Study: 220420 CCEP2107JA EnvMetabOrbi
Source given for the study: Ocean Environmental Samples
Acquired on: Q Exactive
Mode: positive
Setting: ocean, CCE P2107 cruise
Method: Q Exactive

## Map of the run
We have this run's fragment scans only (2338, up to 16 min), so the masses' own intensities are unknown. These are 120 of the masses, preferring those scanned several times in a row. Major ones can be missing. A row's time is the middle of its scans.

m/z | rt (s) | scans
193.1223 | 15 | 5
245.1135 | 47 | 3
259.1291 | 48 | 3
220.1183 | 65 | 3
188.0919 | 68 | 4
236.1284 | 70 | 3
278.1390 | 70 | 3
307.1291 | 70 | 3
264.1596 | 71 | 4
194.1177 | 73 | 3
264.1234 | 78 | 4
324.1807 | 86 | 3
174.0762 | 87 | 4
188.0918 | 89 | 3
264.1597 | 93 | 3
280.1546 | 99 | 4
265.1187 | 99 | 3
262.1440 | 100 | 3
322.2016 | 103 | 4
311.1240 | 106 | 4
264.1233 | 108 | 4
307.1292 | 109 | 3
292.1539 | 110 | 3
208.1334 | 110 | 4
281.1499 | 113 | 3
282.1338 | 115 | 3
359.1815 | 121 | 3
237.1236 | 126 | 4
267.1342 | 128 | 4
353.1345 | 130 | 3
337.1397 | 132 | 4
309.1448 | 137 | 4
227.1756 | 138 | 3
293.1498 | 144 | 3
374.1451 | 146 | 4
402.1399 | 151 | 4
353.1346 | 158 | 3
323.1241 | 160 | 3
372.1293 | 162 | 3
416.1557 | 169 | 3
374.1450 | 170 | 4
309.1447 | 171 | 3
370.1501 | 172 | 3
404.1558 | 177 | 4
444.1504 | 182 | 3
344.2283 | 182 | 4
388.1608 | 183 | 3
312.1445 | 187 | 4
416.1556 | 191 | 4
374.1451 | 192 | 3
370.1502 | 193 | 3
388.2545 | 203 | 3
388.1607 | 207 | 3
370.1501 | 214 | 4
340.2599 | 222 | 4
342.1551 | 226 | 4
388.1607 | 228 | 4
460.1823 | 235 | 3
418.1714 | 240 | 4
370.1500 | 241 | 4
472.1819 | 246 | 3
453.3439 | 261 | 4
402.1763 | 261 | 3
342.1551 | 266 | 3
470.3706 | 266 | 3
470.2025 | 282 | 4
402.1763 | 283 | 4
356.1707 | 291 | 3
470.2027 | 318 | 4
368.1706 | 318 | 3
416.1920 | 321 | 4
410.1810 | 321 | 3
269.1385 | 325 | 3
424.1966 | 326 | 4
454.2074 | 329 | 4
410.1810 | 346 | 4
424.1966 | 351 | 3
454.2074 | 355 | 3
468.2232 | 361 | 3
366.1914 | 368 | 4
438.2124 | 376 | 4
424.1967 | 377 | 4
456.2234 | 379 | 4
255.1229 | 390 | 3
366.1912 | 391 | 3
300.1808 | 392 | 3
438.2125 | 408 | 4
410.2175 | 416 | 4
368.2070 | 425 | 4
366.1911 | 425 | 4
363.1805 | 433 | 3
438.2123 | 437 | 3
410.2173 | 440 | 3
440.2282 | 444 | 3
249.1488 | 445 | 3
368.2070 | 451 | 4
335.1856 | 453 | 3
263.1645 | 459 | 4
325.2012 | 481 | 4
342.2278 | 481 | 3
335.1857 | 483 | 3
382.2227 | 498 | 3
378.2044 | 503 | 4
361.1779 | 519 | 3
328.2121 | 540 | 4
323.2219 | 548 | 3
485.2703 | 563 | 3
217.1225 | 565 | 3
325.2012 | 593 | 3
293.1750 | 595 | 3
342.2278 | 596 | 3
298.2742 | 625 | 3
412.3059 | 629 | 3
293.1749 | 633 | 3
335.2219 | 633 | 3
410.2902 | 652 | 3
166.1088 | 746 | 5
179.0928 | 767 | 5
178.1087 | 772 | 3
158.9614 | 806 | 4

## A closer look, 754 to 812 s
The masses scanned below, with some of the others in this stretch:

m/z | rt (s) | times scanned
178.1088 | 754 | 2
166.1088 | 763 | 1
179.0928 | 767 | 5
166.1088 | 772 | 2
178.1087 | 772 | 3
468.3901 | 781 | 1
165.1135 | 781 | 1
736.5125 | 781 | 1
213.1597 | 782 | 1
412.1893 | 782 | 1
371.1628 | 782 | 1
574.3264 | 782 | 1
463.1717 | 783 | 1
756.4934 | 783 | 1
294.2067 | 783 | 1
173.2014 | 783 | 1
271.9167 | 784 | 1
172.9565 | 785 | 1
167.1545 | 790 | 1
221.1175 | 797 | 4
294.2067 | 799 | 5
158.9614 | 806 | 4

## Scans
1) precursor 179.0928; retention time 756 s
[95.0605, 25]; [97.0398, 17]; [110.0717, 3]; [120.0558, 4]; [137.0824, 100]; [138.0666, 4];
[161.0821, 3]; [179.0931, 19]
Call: The ion is C8H11N4O+.
Peaks:
95.0605 = C5H7N2+ loss of C3H4N2O
97.0398 = C4H5N2O+ loss of C4H6N2
120.0558 = C6H6N3+ loss of C2H5NO
137.0824 = C6H9N4+ loss of C2H2O
138.0666 = C6H8N3O+ loss of C2H3N
179.0931 = precursor

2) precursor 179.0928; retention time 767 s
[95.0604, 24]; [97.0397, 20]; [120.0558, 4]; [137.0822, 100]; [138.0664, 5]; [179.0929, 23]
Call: The ion is C8H11N4O+.
Peaks:
95.0604 = C5H7N2+ loss of C3H4N2O
97.0397 = C4H5N2O+ loss of C4H6N2
137.0822 = C6H9N4+ loss of C2H2O
138.0664 = C6H8N3O+ loss of C2H3N
179.0929 = precursor

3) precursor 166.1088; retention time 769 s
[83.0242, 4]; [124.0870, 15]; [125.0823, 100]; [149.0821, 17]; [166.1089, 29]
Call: The ion is C7H12N5+.
Peaks:
124.0870 = C6H10N3+ loss of CH2N2
125.0823 = C5H9N4+ loss of C2H3N
149.0821 = C7H9N4+ loss of NH3
166.1089 = precursor

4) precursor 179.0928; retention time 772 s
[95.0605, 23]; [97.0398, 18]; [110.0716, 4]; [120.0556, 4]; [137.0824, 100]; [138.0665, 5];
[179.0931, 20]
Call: The ion is C8H11N4O+.
Peaks:
95.0605 = C5H7N2+ loss of C3H4N2O
97.0398 = C4H5N2O+ loss of C4H6N2
137.0824 = C6H9N4+ loss of C2H2O
138.0665 = C6H8N3O+ loss of C2H3N
179.0931 = precursor

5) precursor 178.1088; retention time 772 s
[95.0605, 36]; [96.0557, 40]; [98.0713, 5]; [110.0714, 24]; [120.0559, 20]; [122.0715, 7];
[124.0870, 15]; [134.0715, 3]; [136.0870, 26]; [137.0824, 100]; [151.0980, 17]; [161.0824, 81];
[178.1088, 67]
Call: The ion is C8H12N5+.
Peaks:
95.0605 = C5H7N2+ loss of C3H5N3
96.0557 = C4H6N3+ loss of C4H6N2
98.0713 = C4H8N3+ loss of C4H4N2
110.0714 = C5H8N3+ loss of C3H4N2
120.0559 = C6H6N3+ loss of C2H6N2
122.0715 = C6H8N3+ loss of C2H4N2
124.0870 = C6H10N3+ loss of C2H2N2
136.0870 = C7H10N3+ loss of CH2N2
137.0824 = C6H9N4+ loss of C2H3N
151.0980 = C7H11N4+ loss of HCN
161.0824 = C8H9N4+ loss of NH3
178.1088 = precursor

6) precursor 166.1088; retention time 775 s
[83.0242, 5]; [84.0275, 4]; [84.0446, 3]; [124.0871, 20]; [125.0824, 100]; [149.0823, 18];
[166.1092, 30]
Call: The ion is C7H12N5+.
Peaks:
124.0871 = C6H10N3+ loss of CH2N2
125.0824 = C5H9N4+ loss of C2H3N
149.0823 = C7H9N4+ loss of NH3
166.1092 = precursor

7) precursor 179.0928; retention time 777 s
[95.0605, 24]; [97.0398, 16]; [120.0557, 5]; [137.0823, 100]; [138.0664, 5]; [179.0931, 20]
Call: The ion is C8H11N4O+.
Peaks:
95.0605 = C5H7N2+ loss of C3H4N2O
97.0398 = C4H5N2O+ loss of C4H6N2
120.0557 = C6H6N3+ loss of C2H5NO
137.0823 = C6H9N4+ loss of C2H2O
138.0664 = C6H8N3O+ loss of C2H3N
179.0931 = precursor

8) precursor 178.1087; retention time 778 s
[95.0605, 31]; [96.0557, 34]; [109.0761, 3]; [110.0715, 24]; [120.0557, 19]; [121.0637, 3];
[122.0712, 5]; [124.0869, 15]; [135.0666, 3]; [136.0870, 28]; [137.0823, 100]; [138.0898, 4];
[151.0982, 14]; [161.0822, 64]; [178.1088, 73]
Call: The ion is C8H12N5+.
Peaks:
95.0605 = C5H7N2+ loss of C3H5N3
96.0557 = C4H6N3+ loss of C4H6N2
110.0715 = C5H8N3+ loss of C3H4N2
120.0557 = C6H6N3+ loss of C2H6N2
122.0712 = C6H8N3+ loss of C2H4N2
124.0869 = C6H10N3+ loss of C2H2N2
136.0870 = C7H10N3+ loss of CH2N2
137.0823 = C6H9N4+ loss of C2H3N
151.0982 = C7H11N4+ loss of HCN
161.0822 = C8H9N4+ loss of NH3
178.1088 = precursor

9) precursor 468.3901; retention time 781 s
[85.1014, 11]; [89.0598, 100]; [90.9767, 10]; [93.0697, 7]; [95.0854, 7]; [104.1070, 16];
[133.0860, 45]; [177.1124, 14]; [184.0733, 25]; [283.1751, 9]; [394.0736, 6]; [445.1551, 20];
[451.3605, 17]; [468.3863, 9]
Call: [M+NH4]+ of C24H50O7; a weak lead is Hexaethylene glycol monododecyl ether, CCCCCCCCCCCCOCCOCCOCCOCCOCCOCCO or something close to it. A better scan would help confirm this.
Peaks:
85.1014 = C6H13+
93.0697 = C7H9+
95.0854 = C7H11+
283.1751 = C12H27O7+
468.3863 = precursor

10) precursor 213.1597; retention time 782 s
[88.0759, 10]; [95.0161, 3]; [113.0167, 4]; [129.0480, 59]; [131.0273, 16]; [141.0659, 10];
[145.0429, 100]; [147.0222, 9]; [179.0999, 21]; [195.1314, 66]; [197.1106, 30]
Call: Fragments with one fitting formula: 141.0659 C6H9N2O2+, 88.0759 C4H10NO+.

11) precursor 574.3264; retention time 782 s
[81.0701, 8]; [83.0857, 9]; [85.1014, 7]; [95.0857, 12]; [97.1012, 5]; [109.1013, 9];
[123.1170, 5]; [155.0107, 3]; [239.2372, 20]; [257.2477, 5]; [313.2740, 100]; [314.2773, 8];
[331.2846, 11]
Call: A weak lead: SQMG 16:0, C25H48O11S, [M+NH4]+.
Peaks:
81.0701 = C6H9+
83.0857 = C6H11+
85.1014 = C6H13+
95.0857 = C7H11+
97.1012 = C7H13+
109.1013 = C8H13+
123.1170 = C9H15+
239.2372 = C16H31O+
257.2477 = C16H33O2+
313.2740 = C19H37O3+
331.2846 = C19H39O4+

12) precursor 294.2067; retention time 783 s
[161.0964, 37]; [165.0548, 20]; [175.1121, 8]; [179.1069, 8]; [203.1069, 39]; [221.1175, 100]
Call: The ion is C17H28NO3+. Likely class: Benzene and substituted derivatives.
Peaks:
161.0964 = C11H13O+
165.0548 = C9H9O3+
175.1121 = C12H15O+
179.1069 = C11H15O2+
221.1175 = C13H17O3+ loss of C4H11N

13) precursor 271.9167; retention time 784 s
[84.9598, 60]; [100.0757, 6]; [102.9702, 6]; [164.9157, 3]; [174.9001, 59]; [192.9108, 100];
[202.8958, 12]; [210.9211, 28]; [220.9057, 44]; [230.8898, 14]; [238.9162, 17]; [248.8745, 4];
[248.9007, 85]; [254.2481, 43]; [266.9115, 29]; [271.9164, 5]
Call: Likely inorganic or metal-containing ion.

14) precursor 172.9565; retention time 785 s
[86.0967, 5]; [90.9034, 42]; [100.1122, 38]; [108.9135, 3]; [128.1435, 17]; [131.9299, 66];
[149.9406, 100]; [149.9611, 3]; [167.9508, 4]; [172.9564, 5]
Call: Reads as iron adduct ion (FeC4H6N2Cl+).

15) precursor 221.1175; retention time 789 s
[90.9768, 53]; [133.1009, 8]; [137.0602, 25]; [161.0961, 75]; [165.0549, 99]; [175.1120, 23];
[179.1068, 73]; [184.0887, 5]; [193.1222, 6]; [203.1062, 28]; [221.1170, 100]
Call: The ion is C13H17O3+.
Peaks:
133.1009 = C10H13+ loss of C3H4O3
137.0602 = C8H9O2+ loss of C5H8O
161.0961 = C11H13O+ loss of C2H4O2
165.0549 = C9H9O3+ loss of C4H8
175.1120 = C12H15O+ loss of CH2O2
179.1068 = C11H15O2+ loss of C2H2O
193.1222 = C12H17O2+ loss of CO
203.1062 = C13H15O2+ loss of H2O
221.1170 = precursor

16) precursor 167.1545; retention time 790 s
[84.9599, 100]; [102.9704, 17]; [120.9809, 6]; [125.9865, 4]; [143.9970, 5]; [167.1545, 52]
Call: Ion formula probably C10H19N2+. This spectrum alone may not be enough to confirm it. Some main peaks are unassigned, so the spectrum may be mixed.

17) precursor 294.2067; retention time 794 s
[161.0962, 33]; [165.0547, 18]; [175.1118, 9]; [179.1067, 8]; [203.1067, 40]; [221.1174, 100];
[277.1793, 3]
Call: The ion is C17H28NO3+. Likely class: Benzene and substituted derivatives.
Peaks:
161.0962 = C11H13O+
165.0547 = C9H9O3+
175.1118 = C12H15O+
179.1067 = C11H15O2+
221.1174 = C13H17O3+ loss of C4H11N

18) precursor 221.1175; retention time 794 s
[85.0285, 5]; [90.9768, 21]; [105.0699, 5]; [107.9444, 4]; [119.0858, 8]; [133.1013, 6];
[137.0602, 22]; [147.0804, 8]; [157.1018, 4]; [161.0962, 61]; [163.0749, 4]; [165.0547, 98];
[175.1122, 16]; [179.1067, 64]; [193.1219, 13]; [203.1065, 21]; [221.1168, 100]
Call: The ion is C13H17O3+.
Peaks:
85.0285 = C4H5O2+
105.0699 = C8H9+
119.0858 = C9H11+
133.1013 = C10H13+ loss of C3H4O3
137.0602 = C8H9O2+ loss of C5H8O
147.0804 = C10H11O+ loss of C3H6O2
157.1018 = C12H13+ loss of CH2O2 + H2O
161.0962 = C11H13O+ loss of C2H4O2
163.0749 = C10H11O2+ loss of C3H6O
165.0547 = C9H9O3+ loss of C4H8
175.1122 = C12H15O+ loss of CH2O2
179.1067 = C11H15O2+ loss of C2H2O
193.1219 = C12H17O2+ loss of CO
203.1065 = C13H15O2+ loss of H2O
221.1168 = precursor

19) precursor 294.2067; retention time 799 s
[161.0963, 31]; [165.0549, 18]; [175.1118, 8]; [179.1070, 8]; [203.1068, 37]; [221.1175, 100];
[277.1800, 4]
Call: The ion is C17H28NO3+.
Peaks:
161.0963 = C11H13O+
165.0549 = C9H9O3+
175.1118 = C12H15O+
179.1070 = C11H15O2+
221.1175 = C13H17O3+ loss of C4H11N
277.1800 = C17H25O3+ loss of NH3

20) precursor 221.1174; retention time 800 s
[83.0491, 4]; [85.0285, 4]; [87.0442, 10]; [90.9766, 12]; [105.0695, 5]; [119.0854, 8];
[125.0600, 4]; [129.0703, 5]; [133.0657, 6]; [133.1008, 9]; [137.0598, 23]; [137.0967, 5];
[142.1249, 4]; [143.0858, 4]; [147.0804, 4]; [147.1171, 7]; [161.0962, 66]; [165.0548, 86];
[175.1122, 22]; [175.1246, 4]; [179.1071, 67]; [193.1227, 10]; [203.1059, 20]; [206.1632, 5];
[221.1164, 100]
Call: The ion is C13H17O3+.
Peaks:
83.0491 = C5H7O+
85.0285 = C4H5O2+
87.0442 = C4H7O2+
105.0695 = C8H9+
119.0854 = C9H11+
125.0600 = C7H9O2+ loss of C6H8O
129.0703 = C10H9+ loss of C3H8O3
133.0657 = C9H9O+ loss of C4H8O2
133.1008 = C10H13+ loss of C3H4O3
137.0598 = C8H9O2+ loss of C5H8O
137.0967 = C9H13O+ loss of C4H4O2
143.0858 = C11H11+ loss of C2H6O3
147.0804 = C10H11O+ loss of C3H6O2
147.1171 = C11H15+ loss of C2H2O3
161.0962 = C11H13O+ loss of C2H4O2
165.0548 = C9H9O3+ loss of C4H8
175.1122 = C12H15O+ loss of CH2O2
179.1071 = C11H15O2+ loss of C2H2O
193.1227 = C12H17O2+ loss of CO
203.1059 = C13H15O2+ loss of H2O
221.1164 = precursor

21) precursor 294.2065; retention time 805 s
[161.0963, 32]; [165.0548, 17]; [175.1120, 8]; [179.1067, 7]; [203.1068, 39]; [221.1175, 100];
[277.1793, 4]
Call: The ion is C17H28NO3+. Likely class: Benzene and substituted derivatives.
Peaks:
161.0963 = C11H13O+
165.0548 = C9H9O3+
175.1120 = C12H15O+
179.1067 = C11H15O2+
221.1175 = C13H17O3+ loss of C4H11N
277.1793 = C17H25O3+ loss of NH3

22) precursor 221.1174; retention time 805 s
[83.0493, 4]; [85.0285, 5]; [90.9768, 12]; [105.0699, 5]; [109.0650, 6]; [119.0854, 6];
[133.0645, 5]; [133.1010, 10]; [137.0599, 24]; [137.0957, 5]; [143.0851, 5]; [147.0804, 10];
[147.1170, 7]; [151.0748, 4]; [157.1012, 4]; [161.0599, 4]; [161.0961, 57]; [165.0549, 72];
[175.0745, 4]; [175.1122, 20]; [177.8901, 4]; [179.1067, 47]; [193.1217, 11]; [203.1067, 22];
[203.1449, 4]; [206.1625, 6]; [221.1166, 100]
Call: The ion is C13H17O3+.
Peaks:
83.0493 = C5H7O+
85.0285 = C4H5O2+
105.0699 = C8H9+
109.0650 = C7H9O+
119.0854 = C9H11+
133.0645 = C9H9O+ loss of C4H8O2
133.1010 = C10H13+ loss of C3H4O3
137.0599 = C8H9O2+ loss of C5H8O
137.0957 = C9H13O+ loss of C4H4O2
143.0851 = C11H11+ loss of C2H6O3
147.0804 = C10H11O+ loss of C3H6O2
147.1170 = C11H15+ loss of C2H2O3
151.0748 = C9H11O2+ loss of C4H6O
157.1012 = C12H13+ loss of CH2O2 + H2O
161.0599 = C10H9O2+ loss of C3H8O
161.0961 = C11H13O+ loss of C2H4O2
165.0549 = C9H9O3+ loss of C4H8
175.1122 = C12H15O+ loss of CH2O2
179.1067 = C11H15O2+ loss of C2H2O
193.1217 = C12H17O2+ loss of CO
203.1067 = C13H15O2+ loss of H2O
221.1166 = precursor

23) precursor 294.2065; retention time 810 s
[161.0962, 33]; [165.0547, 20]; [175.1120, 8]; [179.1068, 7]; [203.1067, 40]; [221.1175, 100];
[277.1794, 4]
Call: The ion is C17H28NO3+.
Peaks:
161.0962 = C11H13O+
165.0547 = C9H9O3+
175.1120 = C12H15O+
179.1068 = C11H15O2+
221.1175 = C13H17O3+ loss of C4H11N
277.1794 = C17H25O3+ loss of NH3

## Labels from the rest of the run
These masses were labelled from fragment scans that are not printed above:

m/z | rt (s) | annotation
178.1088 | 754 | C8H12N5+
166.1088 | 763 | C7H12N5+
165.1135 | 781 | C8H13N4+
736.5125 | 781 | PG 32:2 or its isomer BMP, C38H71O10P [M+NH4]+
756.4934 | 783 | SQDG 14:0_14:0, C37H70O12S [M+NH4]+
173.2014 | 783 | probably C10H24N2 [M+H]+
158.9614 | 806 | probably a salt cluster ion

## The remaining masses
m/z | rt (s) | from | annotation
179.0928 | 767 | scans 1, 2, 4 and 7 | C8H11N4O+
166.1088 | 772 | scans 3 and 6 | C7H12N5+
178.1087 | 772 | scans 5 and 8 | C8H12N5+
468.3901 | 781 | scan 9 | tentatively Hexaethylene glycol monododecyl ether or an isomer, C24H50O7 [M+NH4]+, usually a lab contaminant
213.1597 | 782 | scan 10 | unlabelled
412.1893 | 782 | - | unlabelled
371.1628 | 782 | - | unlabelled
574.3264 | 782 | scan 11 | tentatively SQMG 16:0, C25H48O11S [M+NH4]+
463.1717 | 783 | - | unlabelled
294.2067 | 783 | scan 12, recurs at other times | C17H28NO3+ (perhaps background, or a peak's tail)
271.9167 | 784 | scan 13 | probably an inorganic or metal-containing ion
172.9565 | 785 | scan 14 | probably an iron adduct ion
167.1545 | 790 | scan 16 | tentatively C10H19N2+ (the spectrum may be mixed)
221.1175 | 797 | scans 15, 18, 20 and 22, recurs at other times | C13H17O3+ (perhaps background, or a peak's tail)
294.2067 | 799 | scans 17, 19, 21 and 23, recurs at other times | C17H28NO3+ (perhaps background, or a peak's tail)